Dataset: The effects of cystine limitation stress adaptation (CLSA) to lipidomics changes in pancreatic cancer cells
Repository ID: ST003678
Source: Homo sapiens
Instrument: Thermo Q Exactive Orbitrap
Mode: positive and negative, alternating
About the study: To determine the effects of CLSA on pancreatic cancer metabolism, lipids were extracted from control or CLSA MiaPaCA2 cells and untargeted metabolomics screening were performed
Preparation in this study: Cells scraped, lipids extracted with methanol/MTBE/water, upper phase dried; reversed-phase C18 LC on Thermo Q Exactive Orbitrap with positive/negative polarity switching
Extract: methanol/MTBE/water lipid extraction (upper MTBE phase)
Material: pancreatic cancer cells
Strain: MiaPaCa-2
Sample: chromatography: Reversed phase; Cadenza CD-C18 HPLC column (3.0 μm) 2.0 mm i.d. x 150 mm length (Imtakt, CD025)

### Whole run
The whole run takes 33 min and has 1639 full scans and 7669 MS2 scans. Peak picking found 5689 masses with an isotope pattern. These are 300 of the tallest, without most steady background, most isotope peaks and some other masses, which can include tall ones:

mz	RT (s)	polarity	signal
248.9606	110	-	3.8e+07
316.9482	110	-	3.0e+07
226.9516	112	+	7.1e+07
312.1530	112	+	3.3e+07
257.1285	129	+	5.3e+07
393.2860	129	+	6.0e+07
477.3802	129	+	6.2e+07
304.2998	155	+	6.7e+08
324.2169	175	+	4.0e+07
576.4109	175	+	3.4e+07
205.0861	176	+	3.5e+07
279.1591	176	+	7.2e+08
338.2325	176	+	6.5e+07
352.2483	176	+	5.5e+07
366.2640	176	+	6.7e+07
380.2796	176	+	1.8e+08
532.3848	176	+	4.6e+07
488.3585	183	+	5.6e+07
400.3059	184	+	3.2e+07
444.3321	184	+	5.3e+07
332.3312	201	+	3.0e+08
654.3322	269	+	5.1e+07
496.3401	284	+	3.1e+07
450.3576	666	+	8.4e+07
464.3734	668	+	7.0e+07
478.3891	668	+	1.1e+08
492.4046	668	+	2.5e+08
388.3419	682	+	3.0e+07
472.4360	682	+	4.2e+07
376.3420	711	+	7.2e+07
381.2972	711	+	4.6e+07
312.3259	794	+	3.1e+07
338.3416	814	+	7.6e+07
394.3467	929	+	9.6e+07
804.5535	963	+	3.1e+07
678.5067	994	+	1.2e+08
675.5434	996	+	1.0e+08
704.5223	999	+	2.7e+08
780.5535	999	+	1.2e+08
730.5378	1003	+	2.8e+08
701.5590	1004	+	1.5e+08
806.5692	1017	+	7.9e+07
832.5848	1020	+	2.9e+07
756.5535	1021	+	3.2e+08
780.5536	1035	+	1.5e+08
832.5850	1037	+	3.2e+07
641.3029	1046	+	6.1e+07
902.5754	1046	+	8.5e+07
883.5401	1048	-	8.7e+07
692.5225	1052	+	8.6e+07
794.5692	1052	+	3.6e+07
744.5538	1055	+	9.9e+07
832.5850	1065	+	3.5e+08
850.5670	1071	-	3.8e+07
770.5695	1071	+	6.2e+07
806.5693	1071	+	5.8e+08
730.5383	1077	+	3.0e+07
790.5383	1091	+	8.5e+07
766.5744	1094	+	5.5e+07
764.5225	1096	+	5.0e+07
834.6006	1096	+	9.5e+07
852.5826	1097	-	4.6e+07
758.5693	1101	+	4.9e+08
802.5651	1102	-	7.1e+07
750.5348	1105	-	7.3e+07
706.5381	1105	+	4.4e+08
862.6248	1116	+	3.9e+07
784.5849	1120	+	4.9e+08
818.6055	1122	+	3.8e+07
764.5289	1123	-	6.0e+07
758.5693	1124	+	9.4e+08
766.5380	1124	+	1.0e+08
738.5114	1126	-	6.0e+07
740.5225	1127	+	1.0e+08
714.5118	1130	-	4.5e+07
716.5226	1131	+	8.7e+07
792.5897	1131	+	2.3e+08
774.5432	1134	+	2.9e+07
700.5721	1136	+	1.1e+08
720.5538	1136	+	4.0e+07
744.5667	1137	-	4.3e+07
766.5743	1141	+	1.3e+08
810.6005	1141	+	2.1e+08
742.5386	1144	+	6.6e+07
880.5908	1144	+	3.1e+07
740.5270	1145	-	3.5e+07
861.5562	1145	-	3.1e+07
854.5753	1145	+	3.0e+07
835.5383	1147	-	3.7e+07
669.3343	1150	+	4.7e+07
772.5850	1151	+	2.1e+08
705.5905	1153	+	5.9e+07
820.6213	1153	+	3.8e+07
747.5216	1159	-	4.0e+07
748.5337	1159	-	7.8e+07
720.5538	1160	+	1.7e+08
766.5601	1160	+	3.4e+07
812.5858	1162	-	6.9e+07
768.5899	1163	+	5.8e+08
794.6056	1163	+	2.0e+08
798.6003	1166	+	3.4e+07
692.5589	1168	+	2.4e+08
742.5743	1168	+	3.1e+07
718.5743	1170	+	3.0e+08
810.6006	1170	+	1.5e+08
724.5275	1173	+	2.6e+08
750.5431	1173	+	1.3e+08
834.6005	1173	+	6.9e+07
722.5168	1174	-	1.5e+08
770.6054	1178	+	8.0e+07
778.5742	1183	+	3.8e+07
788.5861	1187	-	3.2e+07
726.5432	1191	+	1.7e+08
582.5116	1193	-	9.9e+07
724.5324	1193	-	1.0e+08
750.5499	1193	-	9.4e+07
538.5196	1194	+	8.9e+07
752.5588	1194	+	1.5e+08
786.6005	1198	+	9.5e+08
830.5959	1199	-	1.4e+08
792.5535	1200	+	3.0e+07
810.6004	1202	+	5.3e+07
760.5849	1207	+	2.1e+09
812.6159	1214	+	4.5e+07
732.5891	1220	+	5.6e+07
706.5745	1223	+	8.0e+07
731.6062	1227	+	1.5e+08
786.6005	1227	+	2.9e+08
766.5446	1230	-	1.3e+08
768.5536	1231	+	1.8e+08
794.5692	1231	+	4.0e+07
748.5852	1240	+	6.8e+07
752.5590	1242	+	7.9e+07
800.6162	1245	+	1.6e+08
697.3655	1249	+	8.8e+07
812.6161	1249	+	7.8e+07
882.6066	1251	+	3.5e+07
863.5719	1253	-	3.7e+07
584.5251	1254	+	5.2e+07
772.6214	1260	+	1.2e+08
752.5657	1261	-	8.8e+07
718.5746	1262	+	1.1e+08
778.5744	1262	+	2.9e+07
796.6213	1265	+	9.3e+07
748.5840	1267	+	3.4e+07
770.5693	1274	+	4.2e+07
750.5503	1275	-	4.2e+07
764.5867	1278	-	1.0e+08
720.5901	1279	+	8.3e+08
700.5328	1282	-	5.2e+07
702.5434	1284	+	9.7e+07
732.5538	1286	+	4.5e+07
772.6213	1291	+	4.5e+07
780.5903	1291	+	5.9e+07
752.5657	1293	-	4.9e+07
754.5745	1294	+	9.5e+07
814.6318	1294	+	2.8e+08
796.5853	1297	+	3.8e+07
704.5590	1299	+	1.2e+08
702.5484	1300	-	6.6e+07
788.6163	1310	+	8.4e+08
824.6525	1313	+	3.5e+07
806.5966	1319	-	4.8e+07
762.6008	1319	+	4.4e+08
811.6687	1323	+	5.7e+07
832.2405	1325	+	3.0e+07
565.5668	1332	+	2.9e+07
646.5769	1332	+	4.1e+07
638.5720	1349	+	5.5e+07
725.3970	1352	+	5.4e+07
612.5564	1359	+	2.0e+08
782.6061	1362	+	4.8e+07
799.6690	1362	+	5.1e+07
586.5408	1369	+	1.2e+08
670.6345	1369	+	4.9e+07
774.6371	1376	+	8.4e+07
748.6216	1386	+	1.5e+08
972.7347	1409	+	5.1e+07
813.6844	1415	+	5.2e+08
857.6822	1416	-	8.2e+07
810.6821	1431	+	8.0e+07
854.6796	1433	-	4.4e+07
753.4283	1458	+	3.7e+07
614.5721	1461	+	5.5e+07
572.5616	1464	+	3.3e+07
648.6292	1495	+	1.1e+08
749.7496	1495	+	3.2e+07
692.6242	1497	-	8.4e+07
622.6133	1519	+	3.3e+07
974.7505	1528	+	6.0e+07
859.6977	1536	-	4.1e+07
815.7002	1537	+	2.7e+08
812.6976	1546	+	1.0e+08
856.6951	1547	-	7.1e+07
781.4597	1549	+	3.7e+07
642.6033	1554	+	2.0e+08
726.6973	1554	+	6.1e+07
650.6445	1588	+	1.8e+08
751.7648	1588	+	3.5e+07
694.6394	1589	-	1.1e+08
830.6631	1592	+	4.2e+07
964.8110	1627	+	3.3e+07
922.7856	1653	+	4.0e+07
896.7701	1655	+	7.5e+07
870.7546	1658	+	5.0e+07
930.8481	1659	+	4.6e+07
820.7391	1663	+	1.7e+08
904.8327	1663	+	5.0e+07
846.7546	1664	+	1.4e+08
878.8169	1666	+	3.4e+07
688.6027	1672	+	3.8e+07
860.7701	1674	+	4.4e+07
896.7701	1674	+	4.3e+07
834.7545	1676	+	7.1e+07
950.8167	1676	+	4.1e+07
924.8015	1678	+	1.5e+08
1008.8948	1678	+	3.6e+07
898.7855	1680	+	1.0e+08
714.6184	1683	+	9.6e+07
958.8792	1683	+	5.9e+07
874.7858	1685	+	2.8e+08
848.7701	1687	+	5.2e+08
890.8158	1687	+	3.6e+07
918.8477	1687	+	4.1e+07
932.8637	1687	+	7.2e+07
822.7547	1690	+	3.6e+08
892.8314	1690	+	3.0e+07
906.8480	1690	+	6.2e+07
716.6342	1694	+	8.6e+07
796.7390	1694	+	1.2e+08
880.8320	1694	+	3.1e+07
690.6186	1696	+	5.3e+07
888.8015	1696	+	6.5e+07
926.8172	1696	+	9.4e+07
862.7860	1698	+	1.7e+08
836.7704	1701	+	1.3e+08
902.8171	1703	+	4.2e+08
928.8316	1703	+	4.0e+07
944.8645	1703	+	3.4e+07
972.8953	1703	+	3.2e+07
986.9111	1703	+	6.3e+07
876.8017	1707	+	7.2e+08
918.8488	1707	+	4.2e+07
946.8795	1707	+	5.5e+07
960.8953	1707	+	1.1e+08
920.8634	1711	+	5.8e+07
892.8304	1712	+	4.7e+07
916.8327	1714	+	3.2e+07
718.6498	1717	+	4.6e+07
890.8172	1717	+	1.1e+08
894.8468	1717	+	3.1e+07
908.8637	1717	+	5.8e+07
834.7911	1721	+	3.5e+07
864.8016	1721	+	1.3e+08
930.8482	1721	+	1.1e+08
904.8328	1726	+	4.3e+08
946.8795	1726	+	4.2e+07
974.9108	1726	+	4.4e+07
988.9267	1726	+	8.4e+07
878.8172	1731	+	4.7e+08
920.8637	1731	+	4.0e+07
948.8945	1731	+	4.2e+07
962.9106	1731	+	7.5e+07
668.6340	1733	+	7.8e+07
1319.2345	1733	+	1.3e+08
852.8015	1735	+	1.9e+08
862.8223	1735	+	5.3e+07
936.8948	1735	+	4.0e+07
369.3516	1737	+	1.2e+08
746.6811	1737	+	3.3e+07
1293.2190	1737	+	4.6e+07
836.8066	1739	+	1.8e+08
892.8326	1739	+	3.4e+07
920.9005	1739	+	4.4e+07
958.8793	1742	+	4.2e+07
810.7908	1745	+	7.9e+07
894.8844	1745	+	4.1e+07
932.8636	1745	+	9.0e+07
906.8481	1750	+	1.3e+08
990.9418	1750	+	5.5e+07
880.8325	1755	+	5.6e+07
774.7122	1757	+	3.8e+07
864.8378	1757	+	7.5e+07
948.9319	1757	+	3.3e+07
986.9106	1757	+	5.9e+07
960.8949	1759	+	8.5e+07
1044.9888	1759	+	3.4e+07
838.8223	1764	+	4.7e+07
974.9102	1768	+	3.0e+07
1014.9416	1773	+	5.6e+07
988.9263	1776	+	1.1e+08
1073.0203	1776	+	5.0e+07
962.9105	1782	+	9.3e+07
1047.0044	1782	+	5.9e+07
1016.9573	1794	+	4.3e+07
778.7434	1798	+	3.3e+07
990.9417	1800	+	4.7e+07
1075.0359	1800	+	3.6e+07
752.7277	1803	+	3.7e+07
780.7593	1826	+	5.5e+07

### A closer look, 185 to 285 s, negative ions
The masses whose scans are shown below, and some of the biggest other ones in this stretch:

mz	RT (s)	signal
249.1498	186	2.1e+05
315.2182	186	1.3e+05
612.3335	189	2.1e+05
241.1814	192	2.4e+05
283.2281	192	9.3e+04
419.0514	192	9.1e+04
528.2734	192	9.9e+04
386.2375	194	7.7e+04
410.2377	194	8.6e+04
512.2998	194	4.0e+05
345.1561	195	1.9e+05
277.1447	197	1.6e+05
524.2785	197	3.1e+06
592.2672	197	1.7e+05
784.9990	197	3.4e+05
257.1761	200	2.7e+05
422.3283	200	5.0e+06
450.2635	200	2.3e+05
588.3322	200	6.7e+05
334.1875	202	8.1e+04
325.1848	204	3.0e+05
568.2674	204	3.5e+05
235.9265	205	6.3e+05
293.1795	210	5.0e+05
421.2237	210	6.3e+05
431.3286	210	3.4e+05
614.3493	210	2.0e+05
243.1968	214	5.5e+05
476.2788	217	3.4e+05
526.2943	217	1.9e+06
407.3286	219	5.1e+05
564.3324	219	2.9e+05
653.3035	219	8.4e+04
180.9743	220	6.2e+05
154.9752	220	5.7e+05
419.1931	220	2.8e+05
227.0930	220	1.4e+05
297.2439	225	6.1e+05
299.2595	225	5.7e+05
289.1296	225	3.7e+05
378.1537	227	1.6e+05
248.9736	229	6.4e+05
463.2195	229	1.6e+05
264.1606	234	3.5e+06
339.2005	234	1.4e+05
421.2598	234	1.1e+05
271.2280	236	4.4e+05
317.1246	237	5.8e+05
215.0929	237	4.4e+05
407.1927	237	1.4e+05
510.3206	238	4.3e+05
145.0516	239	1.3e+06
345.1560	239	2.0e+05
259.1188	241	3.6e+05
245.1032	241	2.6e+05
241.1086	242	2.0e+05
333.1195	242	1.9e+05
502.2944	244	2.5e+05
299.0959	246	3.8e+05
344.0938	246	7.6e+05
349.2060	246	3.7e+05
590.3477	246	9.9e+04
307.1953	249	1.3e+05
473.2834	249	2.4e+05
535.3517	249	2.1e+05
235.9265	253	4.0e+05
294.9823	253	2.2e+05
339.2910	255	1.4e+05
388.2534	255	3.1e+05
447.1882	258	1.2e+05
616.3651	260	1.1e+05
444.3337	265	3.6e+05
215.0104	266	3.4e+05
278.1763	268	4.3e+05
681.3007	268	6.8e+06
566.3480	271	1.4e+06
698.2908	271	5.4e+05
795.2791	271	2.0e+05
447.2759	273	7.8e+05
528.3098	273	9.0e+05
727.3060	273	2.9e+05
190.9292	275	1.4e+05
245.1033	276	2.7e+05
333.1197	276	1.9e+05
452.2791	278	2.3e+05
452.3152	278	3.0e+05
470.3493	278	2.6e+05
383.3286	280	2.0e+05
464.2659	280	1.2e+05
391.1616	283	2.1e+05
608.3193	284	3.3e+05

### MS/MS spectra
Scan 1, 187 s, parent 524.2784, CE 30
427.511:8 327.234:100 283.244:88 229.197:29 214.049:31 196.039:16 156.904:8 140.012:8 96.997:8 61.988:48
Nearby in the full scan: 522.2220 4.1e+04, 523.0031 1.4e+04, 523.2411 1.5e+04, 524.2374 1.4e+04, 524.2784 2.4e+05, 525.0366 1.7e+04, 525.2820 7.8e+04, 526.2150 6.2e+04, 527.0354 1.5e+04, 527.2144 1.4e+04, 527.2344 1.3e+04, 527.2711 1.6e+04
[M-H]- of LPE 22:6, C27H44NO7P (rule-based lipid annotation).
Peaks: 140.012 = C2H7NO4P-; 196.039 = C5H11NO5P-; 214.049 = C5H13NO6P-; 229.197 = C17H25-; 283.244 = C21H31-; 327.234 = C22H31O2- (loss of C5H12NO5P)

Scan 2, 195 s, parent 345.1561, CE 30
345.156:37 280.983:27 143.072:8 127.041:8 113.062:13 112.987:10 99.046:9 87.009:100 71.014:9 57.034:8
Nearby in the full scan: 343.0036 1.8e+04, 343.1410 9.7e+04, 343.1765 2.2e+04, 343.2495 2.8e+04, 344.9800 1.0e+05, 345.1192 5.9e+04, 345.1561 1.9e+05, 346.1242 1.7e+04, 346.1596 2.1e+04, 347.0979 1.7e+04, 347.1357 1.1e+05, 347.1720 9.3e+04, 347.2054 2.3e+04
Ion formula probably C16H25O8-. This spectrum alone may not be enough to confirm it. Confidence 0.67.
Peaks: 57.034 = C3H5O-; 71.014 = C3H3O2-; 87.009 = C3H3O3-; 99.046 = C5H7O2-; 127.041 = C6H7O3-; 143.072 = C7H11O3-; 345.156 = C16H25O8- precursor

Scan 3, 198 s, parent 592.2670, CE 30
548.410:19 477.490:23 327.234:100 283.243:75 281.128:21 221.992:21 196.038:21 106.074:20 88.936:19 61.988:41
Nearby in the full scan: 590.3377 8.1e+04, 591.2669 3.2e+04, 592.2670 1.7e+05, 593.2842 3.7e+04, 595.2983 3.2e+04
Elutes with scan 1, and the two masses fit one molecule, C27H44NO7P, as [M-H]- there and [M-H+HCOONa]- here. The ion is then C28H44NNaO9P-.
Peaks: 283.243 = C21H31-; 327.234 = C22H31O2-

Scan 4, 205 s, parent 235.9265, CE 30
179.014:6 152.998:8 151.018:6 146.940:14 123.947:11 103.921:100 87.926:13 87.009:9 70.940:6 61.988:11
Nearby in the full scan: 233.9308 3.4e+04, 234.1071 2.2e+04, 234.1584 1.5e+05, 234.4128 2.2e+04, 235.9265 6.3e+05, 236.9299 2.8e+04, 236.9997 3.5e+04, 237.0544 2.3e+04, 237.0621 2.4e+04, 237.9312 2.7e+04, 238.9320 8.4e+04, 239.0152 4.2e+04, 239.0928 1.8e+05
Reads as inorganic or metal-containing ion. Confidence 0.80.

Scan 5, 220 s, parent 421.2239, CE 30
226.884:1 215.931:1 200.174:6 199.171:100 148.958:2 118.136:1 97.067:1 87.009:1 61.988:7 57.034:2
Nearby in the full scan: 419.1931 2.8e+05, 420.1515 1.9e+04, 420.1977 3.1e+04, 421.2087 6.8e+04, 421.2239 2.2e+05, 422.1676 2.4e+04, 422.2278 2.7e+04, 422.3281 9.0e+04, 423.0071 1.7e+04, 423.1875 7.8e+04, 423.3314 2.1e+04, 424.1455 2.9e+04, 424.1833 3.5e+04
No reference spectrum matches. Candidate ion formulas, none certain: C24H29N4O3- 0.12.

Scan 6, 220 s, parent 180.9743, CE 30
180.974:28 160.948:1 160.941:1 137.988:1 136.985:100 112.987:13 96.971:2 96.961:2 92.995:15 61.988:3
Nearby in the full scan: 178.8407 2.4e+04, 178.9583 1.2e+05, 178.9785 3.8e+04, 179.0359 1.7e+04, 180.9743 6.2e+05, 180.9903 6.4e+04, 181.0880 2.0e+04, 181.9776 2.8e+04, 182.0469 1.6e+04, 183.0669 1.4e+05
Reads as inorganic or metal-containing ion. Confidence 0.80.

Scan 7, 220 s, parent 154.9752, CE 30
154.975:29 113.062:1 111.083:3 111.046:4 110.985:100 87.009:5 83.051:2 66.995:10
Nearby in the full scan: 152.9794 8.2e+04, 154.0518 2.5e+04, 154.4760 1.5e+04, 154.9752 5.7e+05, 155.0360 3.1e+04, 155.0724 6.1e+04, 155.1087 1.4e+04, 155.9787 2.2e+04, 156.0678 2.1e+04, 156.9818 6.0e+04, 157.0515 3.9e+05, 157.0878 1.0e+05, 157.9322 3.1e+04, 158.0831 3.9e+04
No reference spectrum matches. Candidate ion formulas, none certain: C3H4ClO5- 0.16. Mass differences fit CO2 to 110.985.

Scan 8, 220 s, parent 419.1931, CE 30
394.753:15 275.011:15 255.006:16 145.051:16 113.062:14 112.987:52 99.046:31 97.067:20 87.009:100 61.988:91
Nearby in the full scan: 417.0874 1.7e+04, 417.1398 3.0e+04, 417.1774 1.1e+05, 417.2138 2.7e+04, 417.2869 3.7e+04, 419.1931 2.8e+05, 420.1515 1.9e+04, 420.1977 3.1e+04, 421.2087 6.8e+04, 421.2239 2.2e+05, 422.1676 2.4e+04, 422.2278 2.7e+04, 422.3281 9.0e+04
Probably not a sample metabolite as such: magnesium adduct ion, MgC18H34NO6Cl-. Confidence 0.55.

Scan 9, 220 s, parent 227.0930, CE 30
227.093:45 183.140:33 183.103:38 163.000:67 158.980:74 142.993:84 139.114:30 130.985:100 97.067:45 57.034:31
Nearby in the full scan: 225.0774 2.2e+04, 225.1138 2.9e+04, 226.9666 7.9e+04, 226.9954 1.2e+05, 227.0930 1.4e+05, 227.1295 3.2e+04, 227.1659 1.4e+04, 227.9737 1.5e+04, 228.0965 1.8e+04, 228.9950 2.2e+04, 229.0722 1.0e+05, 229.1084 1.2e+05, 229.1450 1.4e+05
Ion formula probably C11H15O5-. This ion alone may not settle the call. Some main peaks are unassigned, so the spectrum may be mixed. The spectrum may be mixed.

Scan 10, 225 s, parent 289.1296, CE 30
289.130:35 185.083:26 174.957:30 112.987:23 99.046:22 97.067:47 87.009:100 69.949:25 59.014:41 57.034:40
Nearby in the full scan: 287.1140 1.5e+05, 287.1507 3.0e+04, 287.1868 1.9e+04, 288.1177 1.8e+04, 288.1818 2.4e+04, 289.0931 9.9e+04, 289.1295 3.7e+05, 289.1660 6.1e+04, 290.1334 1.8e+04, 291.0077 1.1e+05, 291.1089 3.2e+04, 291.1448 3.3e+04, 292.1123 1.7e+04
Ion formula probably C13H21O7-. Confidence 0.72.
Peaks: 57.034 = C3H5O-; 59.014 = C2H3O2-; 87.009 = C3H3O3-; 97.067 = C6H9O- (loss of C7H12O6); 99.046 = C5H7O2- (loss of C8H14O5); 185.083 = C9H13O4- (loss of C4H8O3); 289.130 = C13H21O7- precursor

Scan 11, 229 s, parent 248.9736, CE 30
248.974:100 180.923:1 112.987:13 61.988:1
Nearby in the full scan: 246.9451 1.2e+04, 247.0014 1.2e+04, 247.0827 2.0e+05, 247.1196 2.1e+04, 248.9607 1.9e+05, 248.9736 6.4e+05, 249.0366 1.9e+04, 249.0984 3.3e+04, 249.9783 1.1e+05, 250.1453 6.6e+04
Reads as inorganic or metal-containing ion. This scan alone may not settle the call. Confidence 0.78.

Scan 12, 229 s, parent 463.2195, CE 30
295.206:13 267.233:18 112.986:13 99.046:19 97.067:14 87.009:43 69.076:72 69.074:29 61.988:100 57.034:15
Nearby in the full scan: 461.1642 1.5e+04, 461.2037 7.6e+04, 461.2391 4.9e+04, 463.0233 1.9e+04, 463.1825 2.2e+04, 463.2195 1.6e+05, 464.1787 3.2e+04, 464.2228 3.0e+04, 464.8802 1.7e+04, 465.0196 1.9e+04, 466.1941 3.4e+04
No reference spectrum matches. No confident formula. Fragments with one fitting formula: 87.009 C3H3O3-, 57.034 C3H5O-.

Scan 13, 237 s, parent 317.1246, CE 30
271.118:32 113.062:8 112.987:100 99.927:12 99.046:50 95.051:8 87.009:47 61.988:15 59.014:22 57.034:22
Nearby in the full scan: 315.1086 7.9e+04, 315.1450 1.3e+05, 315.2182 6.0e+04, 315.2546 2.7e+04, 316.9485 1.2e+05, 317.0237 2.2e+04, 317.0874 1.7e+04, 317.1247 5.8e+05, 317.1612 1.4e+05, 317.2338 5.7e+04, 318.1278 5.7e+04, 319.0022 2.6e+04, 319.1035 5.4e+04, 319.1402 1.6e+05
Ion formula probably C14H21O8-. This ion alone may not settle the call. Confidence 0.68.
Peaks: 57.034 = C3H5O-; 59.014 = C2H3O2-; 87.009 = C3H3O3-; 95.051 = C6H7O-; 99.046 = C5H7O2-; 113.062 = C6H9O2-; 271.118 = C13H19O6- (loss of CH2O2)

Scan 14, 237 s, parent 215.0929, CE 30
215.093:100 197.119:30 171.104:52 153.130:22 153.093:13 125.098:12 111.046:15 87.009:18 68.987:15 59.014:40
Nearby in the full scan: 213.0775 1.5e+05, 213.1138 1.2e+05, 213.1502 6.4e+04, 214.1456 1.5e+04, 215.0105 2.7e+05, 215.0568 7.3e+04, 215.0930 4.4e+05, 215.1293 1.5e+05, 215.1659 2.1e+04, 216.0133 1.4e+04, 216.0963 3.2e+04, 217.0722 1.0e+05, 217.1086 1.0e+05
Ion formula probably C10H15O5-. Confidence 0.84. The spectrum may be mixed.
Peaks: 59.014 = C2H3O2- (loss of C8H12O3); 87.009 = C3H3O3- (loss of C7H12O2); 125.098 = C8H13O- (loss of C2H2O4); 153.093 = C9H13O2- (loss of CH2O3); 171.104 = C9H15O3- (loss of CO2); 215.093 = C10H15O5- precursor

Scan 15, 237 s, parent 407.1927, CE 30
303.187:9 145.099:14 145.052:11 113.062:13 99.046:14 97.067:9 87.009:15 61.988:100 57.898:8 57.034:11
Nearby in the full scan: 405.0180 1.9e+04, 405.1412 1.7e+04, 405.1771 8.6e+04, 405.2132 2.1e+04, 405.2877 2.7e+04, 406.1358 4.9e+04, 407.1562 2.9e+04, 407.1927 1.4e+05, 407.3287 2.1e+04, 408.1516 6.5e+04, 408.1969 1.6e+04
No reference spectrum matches. No confident formula. Fragments with one fitting formula: 87.009 C3H3O3-, 57.034 C3H5O-.

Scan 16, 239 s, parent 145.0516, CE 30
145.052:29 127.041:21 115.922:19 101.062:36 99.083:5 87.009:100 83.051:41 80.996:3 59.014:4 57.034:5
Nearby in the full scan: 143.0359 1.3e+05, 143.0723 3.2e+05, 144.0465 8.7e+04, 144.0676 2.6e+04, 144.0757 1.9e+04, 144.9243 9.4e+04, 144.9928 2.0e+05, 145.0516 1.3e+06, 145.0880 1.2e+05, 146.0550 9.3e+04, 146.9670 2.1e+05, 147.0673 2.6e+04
Ion formula probably C6H9O4-. Confidence 0.90.
Peaks: 57.034 = C3H5O- (loss of C3H4O3); 83.051 = C5H7O- (loss of CH2O3); 87.009 = C3H3O3- (loss of C3H6O); 101.062 = C5H9O2- (loss of CO2); 127.041 = C6H7O3- (loss of H2O); 145.052 = C6H9O4- precursor

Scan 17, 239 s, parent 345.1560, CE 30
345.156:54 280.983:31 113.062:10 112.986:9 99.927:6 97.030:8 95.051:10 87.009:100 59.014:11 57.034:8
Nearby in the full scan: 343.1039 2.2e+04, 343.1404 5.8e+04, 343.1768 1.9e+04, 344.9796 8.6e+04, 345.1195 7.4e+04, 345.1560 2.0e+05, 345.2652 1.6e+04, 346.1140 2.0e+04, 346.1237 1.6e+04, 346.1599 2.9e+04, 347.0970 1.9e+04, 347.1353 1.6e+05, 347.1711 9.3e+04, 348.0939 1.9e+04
Ion formula probably C16H25O8-. This spectrum alone may not be enough to confirm it. Confidence 0.67.
Peaks: 57.034 = C3H5O-; 59.014 = C2H3O2-; 87.009 = C3H3O3-; 95.051 = C6H7O-; 97.030 = C5H5O2-; 345.156 = C16H25O8- precursor

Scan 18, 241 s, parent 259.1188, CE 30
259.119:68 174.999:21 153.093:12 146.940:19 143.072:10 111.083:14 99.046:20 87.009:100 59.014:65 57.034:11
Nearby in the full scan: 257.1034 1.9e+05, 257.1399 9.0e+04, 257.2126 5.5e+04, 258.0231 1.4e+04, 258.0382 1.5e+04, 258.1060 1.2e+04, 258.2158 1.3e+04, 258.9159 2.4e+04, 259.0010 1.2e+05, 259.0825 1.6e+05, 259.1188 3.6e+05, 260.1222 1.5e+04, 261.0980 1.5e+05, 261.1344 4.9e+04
Ion formula probably C12H19O6-. Confidence 0.82.
Peaks: 57.034 = C3H5O-; 59.014 = C2H3O2-; 87.009 = C3H3O3- (loss of C9H16O3); 99.046 = C5H7O2- (loss of C7H12O4); 143.072 = C7H11O3- (loss of C5H8O3); 153.093 = C9H13O2- (loss of C3H6O4); 259.119 = C12H19O6- precursor

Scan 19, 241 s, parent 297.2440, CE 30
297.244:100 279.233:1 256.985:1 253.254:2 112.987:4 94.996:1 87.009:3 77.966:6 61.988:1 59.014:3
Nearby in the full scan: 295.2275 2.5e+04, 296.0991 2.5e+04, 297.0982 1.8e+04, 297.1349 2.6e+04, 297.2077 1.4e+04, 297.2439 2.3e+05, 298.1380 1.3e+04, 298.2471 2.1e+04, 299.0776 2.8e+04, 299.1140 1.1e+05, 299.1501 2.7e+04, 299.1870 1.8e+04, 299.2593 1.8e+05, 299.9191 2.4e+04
The ion is C18H33O3-.

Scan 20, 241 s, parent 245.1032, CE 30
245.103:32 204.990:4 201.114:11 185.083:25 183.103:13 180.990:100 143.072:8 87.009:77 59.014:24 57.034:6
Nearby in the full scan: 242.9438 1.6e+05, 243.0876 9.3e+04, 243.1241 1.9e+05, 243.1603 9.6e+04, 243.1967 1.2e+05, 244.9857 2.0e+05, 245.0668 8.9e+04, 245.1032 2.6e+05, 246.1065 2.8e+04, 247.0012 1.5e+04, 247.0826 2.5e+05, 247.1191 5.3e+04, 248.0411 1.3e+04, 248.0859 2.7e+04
The ion is C11H17O6-. Confidence 1.00. The spectrum may be mixed.
Peaks: 57.034 = C3H5O- (loss of C8H12O5); 59.014 = C2H3O2- (loss of C9H14O4); 87.009 = C3H3O3- (loss of C8H14O3); 143.072 = C7H11O3- (loss of C4H6O3); 183.103 = C10H15O3- (loss of CH2O3); 185.083 = C9H13O4- (loss of C2H4O2); 201.114 = C10H17O4- (loss of CO2); 245.103 = C11H17O6- precursor

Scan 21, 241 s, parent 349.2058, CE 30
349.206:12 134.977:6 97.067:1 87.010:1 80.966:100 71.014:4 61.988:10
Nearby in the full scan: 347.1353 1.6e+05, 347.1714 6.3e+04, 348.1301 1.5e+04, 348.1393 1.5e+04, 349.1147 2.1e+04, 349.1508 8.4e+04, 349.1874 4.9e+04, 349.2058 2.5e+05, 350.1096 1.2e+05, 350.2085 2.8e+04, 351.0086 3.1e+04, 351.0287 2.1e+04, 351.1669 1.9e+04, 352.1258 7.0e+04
[M-H]- of C17H34O5S; a weak lead is 3-oxo-3-tetradecoxypropane-1-sulfonic acid, CCCCCCCCCCCCCCOC(=O)CCS(=O)(=O)O or something close to it. Confidence 0.52.
Peaks: 71.014 = C3H3O2-; 80.966 = HO3S-; 349.206 = C17H33O5S- precursor

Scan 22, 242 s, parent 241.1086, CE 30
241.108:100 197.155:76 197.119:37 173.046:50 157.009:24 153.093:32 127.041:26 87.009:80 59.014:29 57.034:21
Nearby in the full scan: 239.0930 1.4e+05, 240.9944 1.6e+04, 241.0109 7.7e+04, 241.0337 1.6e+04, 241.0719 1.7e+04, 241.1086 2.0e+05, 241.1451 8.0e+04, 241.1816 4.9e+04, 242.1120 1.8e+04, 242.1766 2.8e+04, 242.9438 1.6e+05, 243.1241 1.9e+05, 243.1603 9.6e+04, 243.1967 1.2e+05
Ion formula probably C12H17O5-. This ion alone may not settle the call. Confidence 0.79. The spectrum may be mixed.
Peaks: 57.034 = C3H5O- (loss of C9H12O4); 59.014 = C2H3O2- (loss of C10H14O3); 87.009 = C3H3O3- (loss of C9H14O2); 127.041 = C6H7O3- (loss of C6H10O2); 153.093 = C9H13O2- (loss of C3H4O3); 173.046 = C7H9O5- (loss of C5H8); 197.119 = C11H17O3- (loss of CO2); 241.108 = C12H17O5- precursor

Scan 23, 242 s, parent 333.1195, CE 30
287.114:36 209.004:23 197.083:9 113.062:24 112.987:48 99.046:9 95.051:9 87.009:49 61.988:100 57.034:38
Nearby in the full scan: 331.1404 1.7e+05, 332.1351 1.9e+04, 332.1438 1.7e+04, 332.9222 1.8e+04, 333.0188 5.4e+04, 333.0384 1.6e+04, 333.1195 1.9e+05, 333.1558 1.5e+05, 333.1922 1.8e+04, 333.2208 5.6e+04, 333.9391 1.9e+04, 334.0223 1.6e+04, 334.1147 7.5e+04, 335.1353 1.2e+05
Ion formula probably C14H21O9-. This ion alone may not settle the call. The spectrum may be mixed.

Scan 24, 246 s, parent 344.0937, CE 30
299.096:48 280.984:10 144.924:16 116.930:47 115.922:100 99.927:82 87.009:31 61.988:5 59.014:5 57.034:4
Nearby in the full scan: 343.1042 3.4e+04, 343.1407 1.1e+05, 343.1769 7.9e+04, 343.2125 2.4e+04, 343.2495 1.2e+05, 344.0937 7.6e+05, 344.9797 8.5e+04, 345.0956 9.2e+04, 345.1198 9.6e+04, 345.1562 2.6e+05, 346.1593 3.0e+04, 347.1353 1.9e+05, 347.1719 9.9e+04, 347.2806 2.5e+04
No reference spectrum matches. No confident formula. Fragments with one fitting formula: 87.009 C3H3O3-, 59.014 C2H3O2-.

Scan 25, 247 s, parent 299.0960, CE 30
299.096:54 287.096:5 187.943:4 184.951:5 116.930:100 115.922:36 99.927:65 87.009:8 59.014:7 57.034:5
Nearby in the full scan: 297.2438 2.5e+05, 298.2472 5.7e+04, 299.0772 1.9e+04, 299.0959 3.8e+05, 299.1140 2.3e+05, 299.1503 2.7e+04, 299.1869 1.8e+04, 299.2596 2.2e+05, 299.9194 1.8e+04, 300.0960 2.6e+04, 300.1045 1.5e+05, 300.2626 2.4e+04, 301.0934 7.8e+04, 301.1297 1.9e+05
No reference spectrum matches. No confident formula. Fragments with one fitting formula: 87.009 C3H3O3-, 59.014 C2H3O2-. The spectrum may be mixed.

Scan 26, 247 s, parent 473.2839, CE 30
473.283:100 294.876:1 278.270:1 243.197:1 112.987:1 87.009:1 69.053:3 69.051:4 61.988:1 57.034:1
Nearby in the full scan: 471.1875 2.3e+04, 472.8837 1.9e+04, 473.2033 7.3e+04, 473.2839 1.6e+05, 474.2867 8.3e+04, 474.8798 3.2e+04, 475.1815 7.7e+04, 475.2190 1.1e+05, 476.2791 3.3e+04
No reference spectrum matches. No confident formula. Fragments with one fitting formula: 87.009 C3H3O3-, 57.034 C3H5O-.

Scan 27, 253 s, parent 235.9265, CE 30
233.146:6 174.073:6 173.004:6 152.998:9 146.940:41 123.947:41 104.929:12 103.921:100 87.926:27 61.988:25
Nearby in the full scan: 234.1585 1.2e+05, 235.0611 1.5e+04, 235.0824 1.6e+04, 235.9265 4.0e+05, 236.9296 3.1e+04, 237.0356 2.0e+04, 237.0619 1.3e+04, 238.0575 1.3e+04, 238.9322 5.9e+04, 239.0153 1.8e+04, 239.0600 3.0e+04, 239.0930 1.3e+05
Reads as inorganic or metal-containing ion. Confidence 0.80.

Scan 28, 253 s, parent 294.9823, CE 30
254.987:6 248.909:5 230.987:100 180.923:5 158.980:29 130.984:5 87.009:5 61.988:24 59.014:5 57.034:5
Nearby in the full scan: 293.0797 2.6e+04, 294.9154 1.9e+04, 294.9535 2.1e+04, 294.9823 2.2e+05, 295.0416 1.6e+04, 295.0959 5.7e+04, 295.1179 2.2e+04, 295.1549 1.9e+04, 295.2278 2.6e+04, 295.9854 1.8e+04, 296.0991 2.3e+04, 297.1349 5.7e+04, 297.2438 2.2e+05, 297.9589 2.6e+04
Reads as inorganic or metal-containing ion. Confidence 0.80.

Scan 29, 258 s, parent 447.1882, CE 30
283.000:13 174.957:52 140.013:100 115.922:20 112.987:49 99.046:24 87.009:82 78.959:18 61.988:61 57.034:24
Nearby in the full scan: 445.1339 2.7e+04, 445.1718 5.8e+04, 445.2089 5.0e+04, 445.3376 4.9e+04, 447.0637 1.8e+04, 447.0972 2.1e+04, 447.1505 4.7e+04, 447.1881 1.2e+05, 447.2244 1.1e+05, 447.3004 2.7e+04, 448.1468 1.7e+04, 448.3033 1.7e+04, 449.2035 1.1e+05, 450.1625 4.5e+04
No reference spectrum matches. No confident formula. Fragments with one fitting formula: 99.046 C5H7O2-, 87.009 C3H3O3-, 57.034 C3H5O-. The spectrum may be mixed.

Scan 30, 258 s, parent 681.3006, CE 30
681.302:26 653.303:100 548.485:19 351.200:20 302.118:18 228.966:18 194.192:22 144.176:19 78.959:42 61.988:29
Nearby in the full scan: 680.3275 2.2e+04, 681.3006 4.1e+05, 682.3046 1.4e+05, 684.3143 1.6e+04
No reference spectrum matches. No confident formula. Fragments with one fitting formula: 144.176 C9H22N-.

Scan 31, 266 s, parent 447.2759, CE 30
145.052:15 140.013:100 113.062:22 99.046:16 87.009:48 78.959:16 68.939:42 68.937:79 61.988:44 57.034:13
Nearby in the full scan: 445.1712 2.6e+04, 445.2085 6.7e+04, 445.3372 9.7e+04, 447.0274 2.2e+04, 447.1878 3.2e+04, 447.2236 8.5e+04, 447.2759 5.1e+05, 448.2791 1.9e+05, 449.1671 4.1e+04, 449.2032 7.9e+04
Ion formula probably C26H39O6-.

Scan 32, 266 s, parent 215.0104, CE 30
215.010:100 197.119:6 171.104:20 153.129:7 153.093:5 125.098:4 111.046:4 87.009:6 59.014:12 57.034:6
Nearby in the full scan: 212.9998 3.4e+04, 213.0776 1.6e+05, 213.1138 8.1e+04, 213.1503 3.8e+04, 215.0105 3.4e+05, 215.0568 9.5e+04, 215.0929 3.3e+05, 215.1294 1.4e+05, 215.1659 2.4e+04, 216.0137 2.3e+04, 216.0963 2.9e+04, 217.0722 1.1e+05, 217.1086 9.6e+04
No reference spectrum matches. No confident formula. Fragments with one fitting formula: 87.009 C3H3O3-, 59.014 C2H3O2-, 57.034 C3H5O-. The spectrum may be mixed.

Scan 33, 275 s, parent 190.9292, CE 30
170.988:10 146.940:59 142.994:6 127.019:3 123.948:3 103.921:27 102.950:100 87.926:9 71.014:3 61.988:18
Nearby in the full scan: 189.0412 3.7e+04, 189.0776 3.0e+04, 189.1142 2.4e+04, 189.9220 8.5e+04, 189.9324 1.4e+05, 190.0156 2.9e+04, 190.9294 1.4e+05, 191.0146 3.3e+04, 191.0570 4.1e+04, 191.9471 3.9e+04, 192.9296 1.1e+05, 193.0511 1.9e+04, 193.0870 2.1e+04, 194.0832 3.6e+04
Reads as inorganic or metal-containing ion. Confidence 0.80.

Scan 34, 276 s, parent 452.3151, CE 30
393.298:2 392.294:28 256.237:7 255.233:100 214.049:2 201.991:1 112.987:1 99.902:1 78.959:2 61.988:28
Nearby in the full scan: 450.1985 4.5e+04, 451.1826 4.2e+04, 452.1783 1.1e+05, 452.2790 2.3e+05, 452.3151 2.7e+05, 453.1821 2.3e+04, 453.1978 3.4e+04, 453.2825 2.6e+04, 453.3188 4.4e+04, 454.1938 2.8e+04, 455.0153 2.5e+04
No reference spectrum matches. Candidate ion formulas, none certain: C22H47NO6P- 0.92. Under C22H47NO6P-: assigned ions: 392.294 C20H43NO4P-, 255.233 C16H31O2-. The spectrum may be mixed.

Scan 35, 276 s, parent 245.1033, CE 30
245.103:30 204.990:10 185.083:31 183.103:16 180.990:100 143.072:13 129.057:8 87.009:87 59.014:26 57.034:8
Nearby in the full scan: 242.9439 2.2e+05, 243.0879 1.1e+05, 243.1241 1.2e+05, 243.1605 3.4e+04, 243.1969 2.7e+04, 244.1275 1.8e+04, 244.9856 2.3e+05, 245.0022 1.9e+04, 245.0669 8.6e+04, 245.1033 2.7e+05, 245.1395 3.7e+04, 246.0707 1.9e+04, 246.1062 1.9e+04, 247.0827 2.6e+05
The ion is C11H17O6-. Confidence 1.00. The spectrum may be mixed.
Peaks: 57.034 = C3H5O- (loss of C8H12O5); 59.014 = C2H3O2- (loss of C9H14O4); 87.009 = C3H3O3- (loss of C8H14O3); 129.057 = C6H9O3- (loss of C5H8O3); 143.072 = C7H11O3- (loss of C4H6O3); 183.103 = C10H15O3- (loss of CH2O3); 185.083 = C9H13O4- (loss of C2H4O2); 245.103 = C11H17O6- precursor

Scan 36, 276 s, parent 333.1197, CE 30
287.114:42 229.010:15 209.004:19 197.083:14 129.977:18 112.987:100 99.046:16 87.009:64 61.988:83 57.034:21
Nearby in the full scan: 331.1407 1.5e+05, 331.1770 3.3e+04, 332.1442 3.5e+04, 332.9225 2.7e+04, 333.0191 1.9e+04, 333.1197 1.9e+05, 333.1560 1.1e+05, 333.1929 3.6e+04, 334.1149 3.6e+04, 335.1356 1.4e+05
Ion formula probably C14H21O9-. This ion alone may not settle the call. The spectrum may be mixed.

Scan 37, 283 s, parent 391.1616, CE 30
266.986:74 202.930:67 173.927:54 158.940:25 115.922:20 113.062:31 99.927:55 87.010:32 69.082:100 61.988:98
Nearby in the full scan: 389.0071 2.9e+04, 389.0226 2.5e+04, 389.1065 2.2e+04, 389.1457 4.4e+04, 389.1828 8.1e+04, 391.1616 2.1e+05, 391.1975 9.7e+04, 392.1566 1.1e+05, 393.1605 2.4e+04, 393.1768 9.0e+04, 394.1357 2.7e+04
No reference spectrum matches. No confident formula. Fragments with one fitting formula: 87.010 C3H3O3-.

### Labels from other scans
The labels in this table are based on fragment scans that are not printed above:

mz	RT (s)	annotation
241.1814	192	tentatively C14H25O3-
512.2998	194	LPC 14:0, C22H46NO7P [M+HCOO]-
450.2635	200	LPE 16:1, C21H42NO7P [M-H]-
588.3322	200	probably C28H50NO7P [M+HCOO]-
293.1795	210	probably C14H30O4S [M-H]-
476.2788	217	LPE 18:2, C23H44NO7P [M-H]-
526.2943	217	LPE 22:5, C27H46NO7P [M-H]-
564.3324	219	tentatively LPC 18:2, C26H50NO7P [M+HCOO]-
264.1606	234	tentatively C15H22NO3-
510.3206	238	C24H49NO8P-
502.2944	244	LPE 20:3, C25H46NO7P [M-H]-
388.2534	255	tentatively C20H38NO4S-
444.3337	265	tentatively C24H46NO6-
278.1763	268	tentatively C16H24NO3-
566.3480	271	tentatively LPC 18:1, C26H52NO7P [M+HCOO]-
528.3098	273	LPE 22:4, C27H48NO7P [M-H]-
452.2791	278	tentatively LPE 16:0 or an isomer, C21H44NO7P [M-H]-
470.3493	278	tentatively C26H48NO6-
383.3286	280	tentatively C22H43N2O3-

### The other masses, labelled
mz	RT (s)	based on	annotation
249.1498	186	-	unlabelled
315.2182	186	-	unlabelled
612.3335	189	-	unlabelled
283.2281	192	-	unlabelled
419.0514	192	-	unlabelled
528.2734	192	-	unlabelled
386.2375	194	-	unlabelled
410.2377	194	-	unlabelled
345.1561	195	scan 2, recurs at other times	tentatively C16H25O8- (perhaps background, or a peak's tail)
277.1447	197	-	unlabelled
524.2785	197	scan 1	LPE 22:6, C27H44NO7P [M-H]-
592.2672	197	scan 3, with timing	probably [M-H+HCOONa]- of the molecule that gives 524.2785 (LPE 22:6)
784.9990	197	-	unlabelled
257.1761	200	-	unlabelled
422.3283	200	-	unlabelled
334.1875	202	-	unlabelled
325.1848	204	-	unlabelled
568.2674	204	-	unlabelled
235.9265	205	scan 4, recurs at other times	probably an inorganic or metal-containing ion (perhaps background, or a peak's tail)
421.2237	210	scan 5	unlabelled
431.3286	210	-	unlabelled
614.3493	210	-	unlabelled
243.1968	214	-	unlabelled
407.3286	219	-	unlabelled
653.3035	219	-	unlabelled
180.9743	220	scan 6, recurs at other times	probably an inorganic or metal-containing ion (perhaps background, or a peak's tail)
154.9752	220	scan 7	unlabelled
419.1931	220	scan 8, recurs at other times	probably a magnesium adduct ion (perhaps background, or a peak's tail)
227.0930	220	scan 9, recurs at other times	tentatively C11H15O5- (the spectrum may be mixed) (perhaps background, or a peak's tail)
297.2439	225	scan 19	probably C18H33O3-
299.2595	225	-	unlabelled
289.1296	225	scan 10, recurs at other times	tentatively C13H21O7- (perhaps background, or a peak's tail)
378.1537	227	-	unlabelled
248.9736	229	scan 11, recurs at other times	probably an inorganic or metal-containing ion (perhaps background, or a peak's tail)
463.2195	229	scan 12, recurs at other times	unlabelled (perhaps background, or a peak's tail)
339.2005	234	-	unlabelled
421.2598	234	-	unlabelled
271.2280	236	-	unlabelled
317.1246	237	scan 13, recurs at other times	tentatively C14H21O8- (perhaps background, or a peak's tail)
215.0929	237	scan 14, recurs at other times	tentatively C10H15O5- (the spectrum may be mixed) (perhaps background, or a peak's tail)
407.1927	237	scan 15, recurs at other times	unlabelled (perhaps background, or a peak's tail)
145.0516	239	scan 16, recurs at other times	tentatively C6H9O4- (perhaps background, or a peak's tail)
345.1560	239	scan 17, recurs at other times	tentatively C16H25O8- (perhaps background, or a peak's tail)
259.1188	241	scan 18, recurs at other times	tentatively C12H19O6- (perhaps background, or a peak's tail)
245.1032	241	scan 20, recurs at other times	C11H17O6- (the spectrum may be mixed) (perhaps background, or a peak's tail)
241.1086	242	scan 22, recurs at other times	tentatively C12H17O5- (the spectrum may be mixed) (perhaps background, or a peak's tail)
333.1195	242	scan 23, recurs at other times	tentatively C14H21O9- (the spectrum may be mixed) (perhaps background, or a peak's tail)
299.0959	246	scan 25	unlabelled
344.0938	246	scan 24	unlabelled
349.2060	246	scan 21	tentatively 3-oxo-3-tetradecoxypropane-1-sulfonic acid or an isomer, C17H34O5S [M-H]-, usually a lab contaminant
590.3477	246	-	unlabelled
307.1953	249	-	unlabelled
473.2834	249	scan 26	unlabelled
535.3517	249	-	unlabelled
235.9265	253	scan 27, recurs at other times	probably an inorganic or metal-containing ion (perhaps background, or a peak's tail)
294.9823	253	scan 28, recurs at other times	probably an inorganic or metal-containing ion (perhaps background, or a peak's tail)
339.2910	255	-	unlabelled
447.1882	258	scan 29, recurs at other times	unlabelled (perhaps background, or a peak's tail)
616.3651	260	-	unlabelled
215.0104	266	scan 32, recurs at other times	unlabelled (perhaps background, or a peak's tail)
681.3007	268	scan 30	unlabelled
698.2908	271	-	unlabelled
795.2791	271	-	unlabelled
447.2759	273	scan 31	tentatively C26H39O6-
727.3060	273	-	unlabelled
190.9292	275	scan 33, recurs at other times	probably an inorganic or metal-containing ion (perhaps background, or a peak's tail)
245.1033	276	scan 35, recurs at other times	C11H17O6- (the spectrum may be mixed) (perhaps background, or a peak's tail)
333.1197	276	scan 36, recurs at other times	tentatively C14H21O9- (the spectrum may be mixed) (perhaps background, or a peak's tail)
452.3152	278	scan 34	unlabelled
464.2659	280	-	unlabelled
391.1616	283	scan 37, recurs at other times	unlabelled (perhaps background, or a peak's tail)
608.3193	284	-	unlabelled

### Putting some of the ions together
- At 197 s, 2 masses probably come from one molecule, LPE 22:6 (C27H44NO7P): 524.2785 [M-H]- and 592.2672 [M-H+HCOONa]-.